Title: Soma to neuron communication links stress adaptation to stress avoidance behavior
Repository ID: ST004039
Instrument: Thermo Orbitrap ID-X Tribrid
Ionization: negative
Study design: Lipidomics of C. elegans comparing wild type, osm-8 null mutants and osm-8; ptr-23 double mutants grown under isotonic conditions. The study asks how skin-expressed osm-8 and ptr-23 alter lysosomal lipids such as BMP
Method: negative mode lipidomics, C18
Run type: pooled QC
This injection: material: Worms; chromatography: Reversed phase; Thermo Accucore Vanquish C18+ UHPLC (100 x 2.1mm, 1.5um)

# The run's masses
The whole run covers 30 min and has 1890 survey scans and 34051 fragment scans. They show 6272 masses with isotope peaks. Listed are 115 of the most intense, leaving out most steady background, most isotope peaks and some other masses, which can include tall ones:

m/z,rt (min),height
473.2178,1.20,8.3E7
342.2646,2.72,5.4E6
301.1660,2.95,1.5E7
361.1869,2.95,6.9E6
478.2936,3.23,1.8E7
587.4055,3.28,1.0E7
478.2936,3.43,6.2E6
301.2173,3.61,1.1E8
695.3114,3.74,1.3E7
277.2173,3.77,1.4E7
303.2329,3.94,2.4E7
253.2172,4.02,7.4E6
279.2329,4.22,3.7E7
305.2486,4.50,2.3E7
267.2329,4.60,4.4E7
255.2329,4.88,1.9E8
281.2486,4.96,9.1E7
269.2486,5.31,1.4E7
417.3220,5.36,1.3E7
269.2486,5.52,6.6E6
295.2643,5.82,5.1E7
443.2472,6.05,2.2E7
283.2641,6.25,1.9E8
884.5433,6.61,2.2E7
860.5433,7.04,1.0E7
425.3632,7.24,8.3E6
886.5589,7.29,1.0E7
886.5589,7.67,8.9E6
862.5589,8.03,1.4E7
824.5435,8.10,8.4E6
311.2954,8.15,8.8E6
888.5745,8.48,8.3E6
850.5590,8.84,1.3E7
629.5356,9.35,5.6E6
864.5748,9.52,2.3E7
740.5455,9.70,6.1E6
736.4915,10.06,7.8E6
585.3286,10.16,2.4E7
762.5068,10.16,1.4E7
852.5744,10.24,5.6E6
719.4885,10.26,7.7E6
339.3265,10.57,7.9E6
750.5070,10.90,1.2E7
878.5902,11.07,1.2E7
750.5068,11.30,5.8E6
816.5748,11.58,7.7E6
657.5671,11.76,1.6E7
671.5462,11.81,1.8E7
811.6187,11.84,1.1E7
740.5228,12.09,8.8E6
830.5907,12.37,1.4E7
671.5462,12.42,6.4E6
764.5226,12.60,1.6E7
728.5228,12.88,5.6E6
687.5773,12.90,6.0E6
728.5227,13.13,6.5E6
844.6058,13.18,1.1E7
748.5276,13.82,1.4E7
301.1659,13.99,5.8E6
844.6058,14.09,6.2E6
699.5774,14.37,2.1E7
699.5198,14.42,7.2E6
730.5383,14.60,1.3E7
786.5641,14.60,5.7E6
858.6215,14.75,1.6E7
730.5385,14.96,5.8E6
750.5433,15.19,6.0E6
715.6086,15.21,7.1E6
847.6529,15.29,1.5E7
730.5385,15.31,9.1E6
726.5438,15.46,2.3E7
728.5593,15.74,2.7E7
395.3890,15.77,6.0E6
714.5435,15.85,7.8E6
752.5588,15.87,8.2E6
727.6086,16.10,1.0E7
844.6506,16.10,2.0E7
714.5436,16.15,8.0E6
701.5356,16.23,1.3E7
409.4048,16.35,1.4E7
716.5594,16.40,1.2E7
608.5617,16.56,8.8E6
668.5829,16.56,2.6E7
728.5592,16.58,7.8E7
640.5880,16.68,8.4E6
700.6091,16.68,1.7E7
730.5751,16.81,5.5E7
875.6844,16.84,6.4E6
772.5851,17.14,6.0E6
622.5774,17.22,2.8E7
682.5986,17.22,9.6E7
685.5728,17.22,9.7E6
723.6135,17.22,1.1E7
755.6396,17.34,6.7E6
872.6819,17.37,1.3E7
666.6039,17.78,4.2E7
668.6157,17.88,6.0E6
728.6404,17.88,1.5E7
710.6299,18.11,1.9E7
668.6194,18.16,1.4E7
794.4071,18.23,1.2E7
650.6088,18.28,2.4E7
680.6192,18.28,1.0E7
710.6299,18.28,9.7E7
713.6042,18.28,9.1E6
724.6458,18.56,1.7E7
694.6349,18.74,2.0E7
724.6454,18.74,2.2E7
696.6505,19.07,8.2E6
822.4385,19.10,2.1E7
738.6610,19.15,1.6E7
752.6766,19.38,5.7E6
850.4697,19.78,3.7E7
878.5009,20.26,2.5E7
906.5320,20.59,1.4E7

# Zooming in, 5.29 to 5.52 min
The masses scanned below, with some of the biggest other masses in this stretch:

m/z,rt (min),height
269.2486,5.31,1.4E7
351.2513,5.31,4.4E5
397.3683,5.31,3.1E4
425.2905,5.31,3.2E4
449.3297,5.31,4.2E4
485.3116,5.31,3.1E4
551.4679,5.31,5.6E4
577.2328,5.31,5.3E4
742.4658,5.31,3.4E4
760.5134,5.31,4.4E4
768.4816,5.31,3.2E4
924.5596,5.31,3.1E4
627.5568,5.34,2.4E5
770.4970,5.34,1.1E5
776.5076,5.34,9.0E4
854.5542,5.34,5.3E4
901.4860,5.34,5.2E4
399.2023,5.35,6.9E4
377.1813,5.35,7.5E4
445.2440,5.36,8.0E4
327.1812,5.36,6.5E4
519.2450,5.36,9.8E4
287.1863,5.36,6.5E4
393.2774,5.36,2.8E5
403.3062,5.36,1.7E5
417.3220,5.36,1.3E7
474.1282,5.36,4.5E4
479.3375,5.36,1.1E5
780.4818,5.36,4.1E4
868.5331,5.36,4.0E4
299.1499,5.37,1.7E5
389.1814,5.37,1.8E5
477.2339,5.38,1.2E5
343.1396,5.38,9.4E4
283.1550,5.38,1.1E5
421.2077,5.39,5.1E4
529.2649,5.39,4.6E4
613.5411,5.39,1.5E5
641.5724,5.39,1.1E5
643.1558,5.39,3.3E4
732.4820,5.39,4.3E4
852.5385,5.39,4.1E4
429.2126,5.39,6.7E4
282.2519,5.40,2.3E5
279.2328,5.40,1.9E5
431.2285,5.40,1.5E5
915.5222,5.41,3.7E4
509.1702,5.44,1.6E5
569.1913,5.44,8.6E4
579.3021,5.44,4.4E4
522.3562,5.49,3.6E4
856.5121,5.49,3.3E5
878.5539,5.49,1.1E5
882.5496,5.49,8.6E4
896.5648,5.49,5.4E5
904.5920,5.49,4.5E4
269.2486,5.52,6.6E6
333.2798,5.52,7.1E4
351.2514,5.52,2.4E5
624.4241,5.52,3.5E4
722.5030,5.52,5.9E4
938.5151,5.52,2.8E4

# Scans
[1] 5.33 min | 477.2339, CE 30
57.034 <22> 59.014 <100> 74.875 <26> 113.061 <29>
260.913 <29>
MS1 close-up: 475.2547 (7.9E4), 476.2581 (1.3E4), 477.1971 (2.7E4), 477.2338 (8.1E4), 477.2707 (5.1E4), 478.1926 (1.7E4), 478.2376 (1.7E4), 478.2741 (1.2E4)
Ion formula probably C22H37O11-. (p = 0.54).
Peak formulas, by exact mass: 57.034 = C3H5O-; 59.014 = C2H3O2-; 113.061 = C6H9O2-

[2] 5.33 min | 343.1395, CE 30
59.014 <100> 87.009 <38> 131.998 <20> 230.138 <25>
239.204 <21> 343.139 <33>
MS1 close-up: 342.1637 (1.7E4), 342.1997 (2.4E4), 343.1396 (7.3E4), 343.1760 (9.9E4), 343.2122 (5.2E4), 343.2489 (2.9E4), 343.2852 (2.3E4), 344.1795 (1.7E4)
Ion formula probably C16H23O8-. A better scan would help confirm this. (p = 0.89) The spectrum may be mixed.
Peak formulas, by exact mass: 59.014 = C2H3O2-; 87.009 = C3H3O3-; 343.139 = precursor

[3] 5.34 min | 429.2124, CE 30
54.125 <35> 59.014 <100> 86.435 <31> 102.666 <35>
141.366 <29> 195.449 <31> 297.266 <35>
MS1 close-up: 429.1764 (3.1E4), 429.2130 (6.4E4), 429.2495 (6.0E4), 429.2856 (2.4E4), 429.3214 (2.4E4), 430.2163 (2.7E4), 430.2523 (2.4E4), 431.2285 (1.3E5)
The ion is C21H33O9-. A better scan would help confirm this. Much of the strong signal is not assigned to this ion. The spectrum may be mixed.

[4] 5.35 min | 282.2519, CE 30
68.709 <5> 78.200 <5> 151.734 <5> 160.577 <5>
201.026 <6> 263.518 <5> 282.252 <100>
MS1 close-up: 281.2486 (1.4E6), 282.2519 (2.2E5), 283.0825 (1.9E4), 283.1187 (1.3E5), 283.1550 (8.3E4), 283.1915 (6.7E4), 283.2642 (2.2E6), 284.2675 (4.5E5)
Ion formula probably C18H33O2-. The selected precursor is its M+1 isotope peak.

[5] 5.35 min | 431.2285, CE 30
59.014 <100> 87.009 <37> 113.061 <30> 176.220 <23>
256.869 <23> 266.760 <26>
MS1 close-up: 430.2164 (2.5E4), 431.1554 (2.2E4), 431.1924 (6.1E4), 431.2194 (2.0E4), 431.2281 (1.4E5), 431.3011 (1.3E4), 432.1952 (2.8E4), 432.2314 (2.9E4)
The ion is C21H35O9-. (p = 0.97).
Peak formulas, by exact mass: 59.014 = C2H3O2-; 87.009 = C3H3O3-; 113.061 = C6H9O2-

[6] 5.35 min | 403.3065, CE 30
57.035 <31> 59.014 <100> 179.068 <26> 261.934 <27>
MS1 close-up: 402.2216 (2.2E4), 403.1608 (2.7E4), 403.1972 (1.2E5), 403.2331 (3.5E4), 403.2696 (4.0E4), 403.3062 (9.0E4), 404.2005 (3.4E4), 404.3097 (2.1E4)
Ion formula probably C22H43O6-. A better scan would help confirm this. (p = 0.83) The spectrum may be mixed.
Peak formulas, by exact mass: 57.035 = C3H5O-; 59.014 = C2H3O2-

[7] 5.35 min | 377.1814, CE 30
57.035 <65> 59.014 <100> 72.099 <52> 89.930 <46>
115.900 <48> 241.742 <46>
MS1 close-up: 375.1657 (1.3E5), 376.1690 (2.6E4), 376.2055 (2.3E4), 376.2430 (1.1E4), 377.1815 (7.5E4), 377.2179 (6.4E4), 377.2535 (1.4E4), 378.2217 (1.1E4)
Ion formula probably C17H29O9-. A better scan would help confirm this. Much of the strong signal is not assigned to this ion. The spectrum may be mixed.

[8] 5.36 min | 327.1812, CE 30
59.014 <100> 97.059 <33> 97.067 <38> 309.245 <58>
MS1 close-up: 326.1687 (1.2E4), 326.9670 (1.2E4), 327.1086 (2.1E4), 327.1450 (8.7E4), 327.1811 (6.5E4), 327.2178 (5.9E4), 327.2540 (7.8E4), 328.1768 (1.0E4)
Ion formula probably C17H27O6-. The spectrum may be mixed.

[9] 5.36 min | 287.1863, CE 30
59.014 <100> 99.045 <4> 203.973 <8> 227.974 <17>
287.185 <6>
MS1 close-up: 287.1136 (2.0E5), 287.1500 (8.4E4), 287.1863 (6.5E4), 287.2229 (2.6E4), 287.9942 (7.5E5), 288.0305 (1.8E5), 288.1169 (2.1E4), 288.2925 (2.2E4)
Ion formula probably C15H27O5-. This ion alone may not settle the call. (p = 0.77) The spectrum may be mixed.
Peak formulas, by exact mass: 59.014 = C2H3O2-; 99.045 = C5H7O2-; 287.185 = precursor

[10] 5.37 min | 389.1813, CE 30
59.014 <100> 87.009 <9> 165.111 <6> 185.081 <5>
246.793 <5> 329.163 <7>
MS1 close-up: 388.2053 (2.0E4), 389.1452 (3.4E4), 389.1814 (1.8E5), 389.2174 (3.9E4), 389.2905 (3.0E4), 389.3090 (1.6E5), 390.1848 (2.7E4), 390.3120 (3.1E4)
The ion is C18H29O9-. (p = 0.98).
Peak formulas, by exact mass: 59.014 = C2H3O2-; 87.009 = C3H3O3-; 185.081 = C9H13O4-

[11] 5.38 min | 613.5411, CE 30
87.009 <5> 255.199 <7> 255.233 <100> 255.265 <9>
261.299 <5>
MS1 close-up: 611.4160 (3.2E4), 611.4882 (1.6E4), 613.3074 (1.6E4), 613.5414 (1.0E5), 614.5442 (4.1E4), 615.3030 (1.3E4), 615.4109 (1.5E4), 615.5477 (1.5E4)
Ion formula probably C37H73O6-.
Peak formulas, by exact mass: 87.009 = C3H3O3-; 255.233 = C16H31O2-

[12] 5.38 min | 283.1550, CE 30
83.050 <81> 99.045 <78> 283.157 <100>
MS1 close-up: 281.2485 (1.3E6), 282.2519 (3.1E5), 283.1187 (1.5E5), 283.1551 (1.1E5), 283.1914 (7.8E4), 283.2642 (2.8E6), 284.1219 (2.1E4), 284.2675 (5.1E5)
Ion formula probably C15H23O5-. (p = 0.62) The spectrum may be mixed.
Peak formulas, by exact mass: 83.050 = C5H7O-; 99.045 = C5H7O2-; 283.157 = precursor

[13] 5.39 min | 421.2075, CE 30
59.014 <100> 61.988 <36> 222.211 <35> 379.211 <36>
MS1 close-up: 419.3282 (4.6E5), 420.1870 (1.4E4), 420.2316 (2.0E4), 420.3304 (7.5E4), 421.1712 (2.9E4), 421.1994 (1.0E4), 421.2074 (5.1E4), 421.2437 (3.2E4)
Ion formula probably C19H33O10-. A better scan would help confirm this. Much of the strong signal is not assigned to this ion. The spectrum may be mixed.

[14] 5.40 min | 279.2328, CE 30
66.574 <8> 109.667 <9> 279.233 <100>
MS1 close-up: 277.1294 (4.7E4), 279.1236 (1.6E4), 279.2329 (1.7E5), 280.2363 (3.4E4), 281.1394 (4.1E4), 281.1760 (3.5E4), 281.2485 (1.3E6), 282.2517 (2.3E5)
Ion formula probably C18H31O2-. A better scan would help confirm this.

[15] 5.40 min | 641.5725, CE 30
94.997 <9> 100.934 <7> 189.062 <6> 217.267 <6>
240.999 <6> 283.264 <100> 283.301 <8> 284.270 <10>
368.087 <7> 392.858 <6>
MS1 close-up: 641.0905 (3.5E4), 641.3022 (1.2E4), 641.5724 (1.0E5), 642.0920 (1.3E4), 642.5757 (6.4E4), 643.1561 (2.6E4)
Ion formula probably C39H77O6-. A better scan would help confirm this. (p = 0.69).
Peak formulas, by exact mass: 283.264 = C18H35O2-; 283.301 = C19H39O-

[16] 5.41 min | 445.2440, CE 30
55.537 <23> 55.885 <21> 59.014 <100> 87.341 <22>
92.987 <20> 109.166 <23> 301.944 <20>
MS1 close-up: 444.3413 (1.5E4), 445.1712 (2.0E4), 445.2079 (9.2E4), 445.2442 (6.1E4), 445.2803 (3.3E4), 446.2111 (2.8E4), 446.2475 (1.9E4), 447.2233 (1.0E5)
Ion formula probably C22H37O9-. A better scan would help confirm this. Much of the strong signal is not assigned to this ion. The spectrum may be mixed.

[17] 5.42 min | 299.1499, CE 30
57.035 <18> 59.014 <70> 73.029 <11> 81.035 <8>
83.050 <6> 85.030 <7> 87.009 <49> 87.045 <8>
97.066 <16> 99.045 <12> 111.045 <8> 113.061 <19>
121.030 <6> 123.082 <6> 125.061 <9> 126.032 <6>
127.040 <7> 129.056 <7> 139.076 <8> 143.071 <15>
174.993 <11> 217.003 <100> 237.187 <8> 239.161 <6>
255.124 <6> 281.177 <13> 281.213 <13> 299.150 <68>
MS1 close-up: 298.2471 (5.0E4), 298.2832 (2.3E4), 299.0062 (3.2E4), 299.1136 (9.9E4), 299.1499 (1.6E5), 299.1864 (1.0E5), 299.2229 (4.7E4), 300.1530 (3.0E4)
The ion is C15H23O6-. This ion alone may not settle the call. (p = 0.94) The spectrum may be mixed.
Peak formulas, by exact mass: 57.035 = C3H5O-; 59.014 = C2H3O2-; 73.029 = C3H5O2-; 81.035 = C5H5O-; 83.050 = C5H7O-; 85.030 = C4H5O2-; 87.009 = C3H3O3-; 87.045 = C4H7O2-; 97.066 = C6H9O-; 99.045 = C5H7O2-; 111.045 = C6H7O2-; 113.061 = C6H9O2-; 121.030 = C7H5O2-; 123.082 = C8H11O-; 125.061 = C7H9O2-; 127.040 = C6H7O3-; 129.056 = C6H9O3-; 139.076 = C8H11O2-; 143.071 = C7H11O3-; 255.124 = C13H19O5- (loss of C2H4O); 299.150 = precursor

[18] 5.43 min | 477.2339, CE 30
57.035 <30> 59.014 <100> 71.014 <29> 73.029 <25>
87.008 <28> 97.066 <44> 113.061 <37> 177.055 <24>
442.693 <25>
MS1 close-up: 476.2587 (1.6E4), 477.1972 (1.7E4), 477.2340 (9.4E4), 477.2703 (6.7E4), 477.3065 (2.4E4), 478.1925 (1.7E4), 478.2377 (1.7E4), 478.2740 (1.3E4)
Ion formula probably C22H37O11-. (p = 0.68) The spectrum may be mixed.
Peak formulas, by exact mass: 57.035 = C3H5O-; 59.014 = C2H3O2-; 71.014 = C3H3O2-; 73.029 = C3H5O2-; 87.008 = C3H3O3-; 97.066 = C6H9O-; 113.061 = C6H9O2-; 177.055 = C10H9O3-

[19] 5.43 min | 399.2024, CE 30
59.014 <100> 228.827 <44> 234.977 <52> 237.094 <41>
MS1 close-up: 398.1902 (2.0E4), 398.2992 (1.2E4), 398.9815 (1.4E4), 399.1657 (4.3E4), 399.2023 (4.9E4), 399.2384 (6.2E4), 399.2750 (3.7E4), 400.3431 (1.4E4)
Ion formula probably C20H31O8-. A better scan would help confirm this. Much of the strong signal is not assigned to this ion. The spectrum may be mixed.

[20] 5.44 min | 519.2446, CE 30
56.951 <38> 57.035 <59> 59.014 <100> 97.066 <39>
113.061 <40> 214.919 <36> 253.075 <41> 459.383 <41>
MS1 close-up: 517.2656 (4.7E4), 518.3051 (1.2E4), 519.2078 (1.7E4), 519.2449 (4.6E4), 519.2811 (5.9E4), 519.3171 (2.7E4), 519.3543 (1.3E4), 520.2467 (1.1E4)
Ion formula probably C24H39O12-. This ion alone may not settle the call. (p = 0.78) The spectrum may be mixed.
Peak formulas, by exact mass: 57.035 = C3H5O-; 59.014 = C2H3O2-; 97.066 = C6H9O-; 113.061 = C6H9O2-

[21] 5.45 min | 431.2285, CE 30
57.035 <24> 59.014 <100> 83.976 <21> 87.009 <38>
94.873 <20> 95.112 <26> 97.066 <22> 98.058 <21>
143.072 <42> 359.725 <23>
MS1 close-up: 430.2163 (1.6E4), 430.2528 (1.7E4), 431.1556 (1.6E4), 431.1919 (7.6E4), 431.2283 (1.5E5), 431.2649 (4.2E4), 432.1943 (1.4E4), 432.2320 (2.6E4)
Ion formula probably C21H35O9-. (p = 0.85).
Peak formulas, by exact mass: 57.035 = C3H5O-; 59.014 = C2H3O2-; 87.009 = C3H3O3-; 97.066 = C6H9O-; 143.072 = C7H11O3-

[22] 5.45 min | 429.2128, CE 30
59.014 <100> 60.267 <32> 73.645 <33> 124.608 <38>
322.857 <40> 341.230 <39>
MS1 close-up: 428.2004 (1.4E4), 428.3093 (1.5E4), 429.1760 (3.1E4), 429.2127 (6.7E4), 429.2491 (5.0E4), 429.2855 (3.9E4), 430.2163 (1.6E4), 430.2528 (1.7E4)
The ion is C21H33O9-. A better scan would help confirm this. Much of the strong signal is not assigned to this ion. The spectrum may be mixed.

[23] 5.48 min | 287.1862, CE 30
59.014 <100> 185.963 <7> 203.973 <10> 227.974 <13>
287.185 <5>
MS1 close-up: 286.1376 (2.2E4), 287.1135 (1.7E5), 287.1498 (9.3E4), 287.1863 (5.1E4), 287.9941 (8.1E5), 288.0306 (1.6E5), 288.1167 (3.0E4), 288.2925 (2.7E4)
The ion is C15H27O5-. This ion alone may not settle the call. (p = 0.92).
Peak formulas, by exact mass: 59.014 = C2H3O2-; 287.185 = precursor

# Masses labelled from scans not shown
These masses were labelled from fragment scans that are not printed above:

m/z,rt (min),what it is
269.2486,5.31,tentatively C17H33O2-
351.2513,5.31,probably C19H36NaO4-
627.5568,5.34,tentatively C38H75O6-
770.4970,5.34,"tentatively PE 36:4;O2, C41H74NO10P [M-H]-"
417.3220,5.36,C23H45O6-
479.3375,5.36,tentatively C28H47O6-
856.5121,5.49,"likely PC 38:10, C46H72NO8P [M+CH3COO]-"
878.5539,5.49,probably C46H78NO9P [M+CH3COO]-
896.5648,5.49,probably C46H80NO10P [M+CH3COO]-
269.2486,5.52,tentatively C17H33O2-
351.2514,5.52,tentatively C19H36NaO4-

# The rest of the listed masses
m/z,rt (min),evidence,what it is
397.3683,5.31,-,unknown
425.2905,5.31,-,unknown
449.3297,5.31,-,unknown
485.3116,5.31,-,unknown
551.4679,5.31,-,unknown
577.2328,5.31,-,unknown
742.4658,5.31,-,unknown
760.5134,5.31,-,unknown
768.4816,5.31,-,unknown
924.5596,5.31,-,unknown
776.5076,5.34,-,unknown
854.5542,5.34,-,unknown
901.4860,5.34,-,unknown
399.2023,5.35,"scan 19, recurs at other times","tentatively C20H31O8- (the spectrum may be mixed) (perhaps background, or a peak's tail)"
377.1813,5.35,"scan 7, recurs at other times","tentatively C17H29O9- (the spectrum may be mixed) (perhaps background, or a peak's tail)"
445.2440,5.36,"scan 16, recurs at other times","tentatively C22H37O9- (the spectrum may be mixed) (perhaps background, or a peak's tail)"
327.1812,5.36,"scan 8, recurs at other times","tentatively C17H27O6- (the spectrum may be mixed) (perhaps background, or a peak's tail)"
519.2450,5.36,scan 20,tentatively C24H39O12- (the spectrum may be mixed)
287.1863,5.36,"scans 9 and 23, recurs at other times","tentatively C15H27O5- (the spectrum may be mixed) (perhaps background, or a peak's tail)"
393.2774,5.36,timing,probably [M+Cl]- of the molecule that gives 417.3220 (C21H42O4)
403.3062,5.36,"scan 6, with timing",probably [M+HCOO]- of the molecule that gives 417.3220 (C21H42O4)
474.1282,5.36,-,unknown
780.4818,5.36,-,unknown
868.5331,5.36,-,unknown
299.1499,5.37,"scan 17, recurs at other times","probably C15H23O6- (the spectrum may be mixed) (perhaps background, or a peak's tail)"
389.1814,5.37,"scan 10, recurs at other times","C18H29O9- (perhaps background, or a peak's tail)"
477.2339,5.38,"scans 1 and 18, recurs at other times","tentatively C22H37O11- (perhaps background, or a peak's tail)"
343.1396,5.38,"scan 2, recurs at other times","tentatively C16H23O8- (the spectrum may be mixed) (perhaps background, or a peak's tail)"
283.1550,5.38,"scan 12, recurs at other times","tentatively C15H23O5- (the spectrum may be mixed) (perhaps background, or a peak's tail)"
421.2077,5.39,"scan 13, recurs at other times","tentatively C19H33O10- (the spectrum may be mixed) (perhaps background, or a peak's tail)"
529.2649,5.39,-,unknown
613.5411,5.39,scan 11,tentatively C37H73O6-
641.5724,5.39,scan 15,tentatively C39H77O6-
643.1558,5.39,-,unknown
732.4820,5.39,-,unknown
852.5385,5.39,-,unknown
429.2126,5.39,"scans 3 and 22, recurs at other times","probably C21H33O9- (the spectrum may be mixed) (perhaps background, or a peak's tail)"
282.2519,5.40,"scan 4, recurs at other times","perhaps an isotope peak of C18H33O2- (perhaps background, or a peak's tail)"
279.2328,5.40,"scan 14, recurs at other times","tentatively C18H31O2- (perhaps background, or a peak's tail)"
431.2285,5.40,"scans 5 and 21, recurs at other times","C21H35O9- (perhaps background, or a peak's tail)"
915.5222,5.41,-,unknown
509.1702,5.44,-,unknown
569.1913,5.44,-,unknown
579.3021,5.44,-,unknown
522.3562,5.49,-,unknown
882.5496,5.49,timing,probably [M+HCOO]- of the molecule that gives 896.5648 (C46H80NO10P)
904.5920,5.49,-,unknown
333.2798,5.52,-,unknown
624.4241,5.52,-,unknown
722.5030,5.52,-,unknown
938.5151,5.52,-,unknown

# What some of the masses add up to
- At 5.36 min, 3 masses probably come from one molecule, C21H42O4: 417.3220 [M+CH3COO]-, 403.3062 [M+HCOO]- and 393.2774 [M+Cl]-.
- At 5.49 min, 2 masses probably come from one molecule, C46H80NO10P: 896.5648 [M+CH3COO]- and 882.5496 [M+HCOO]-.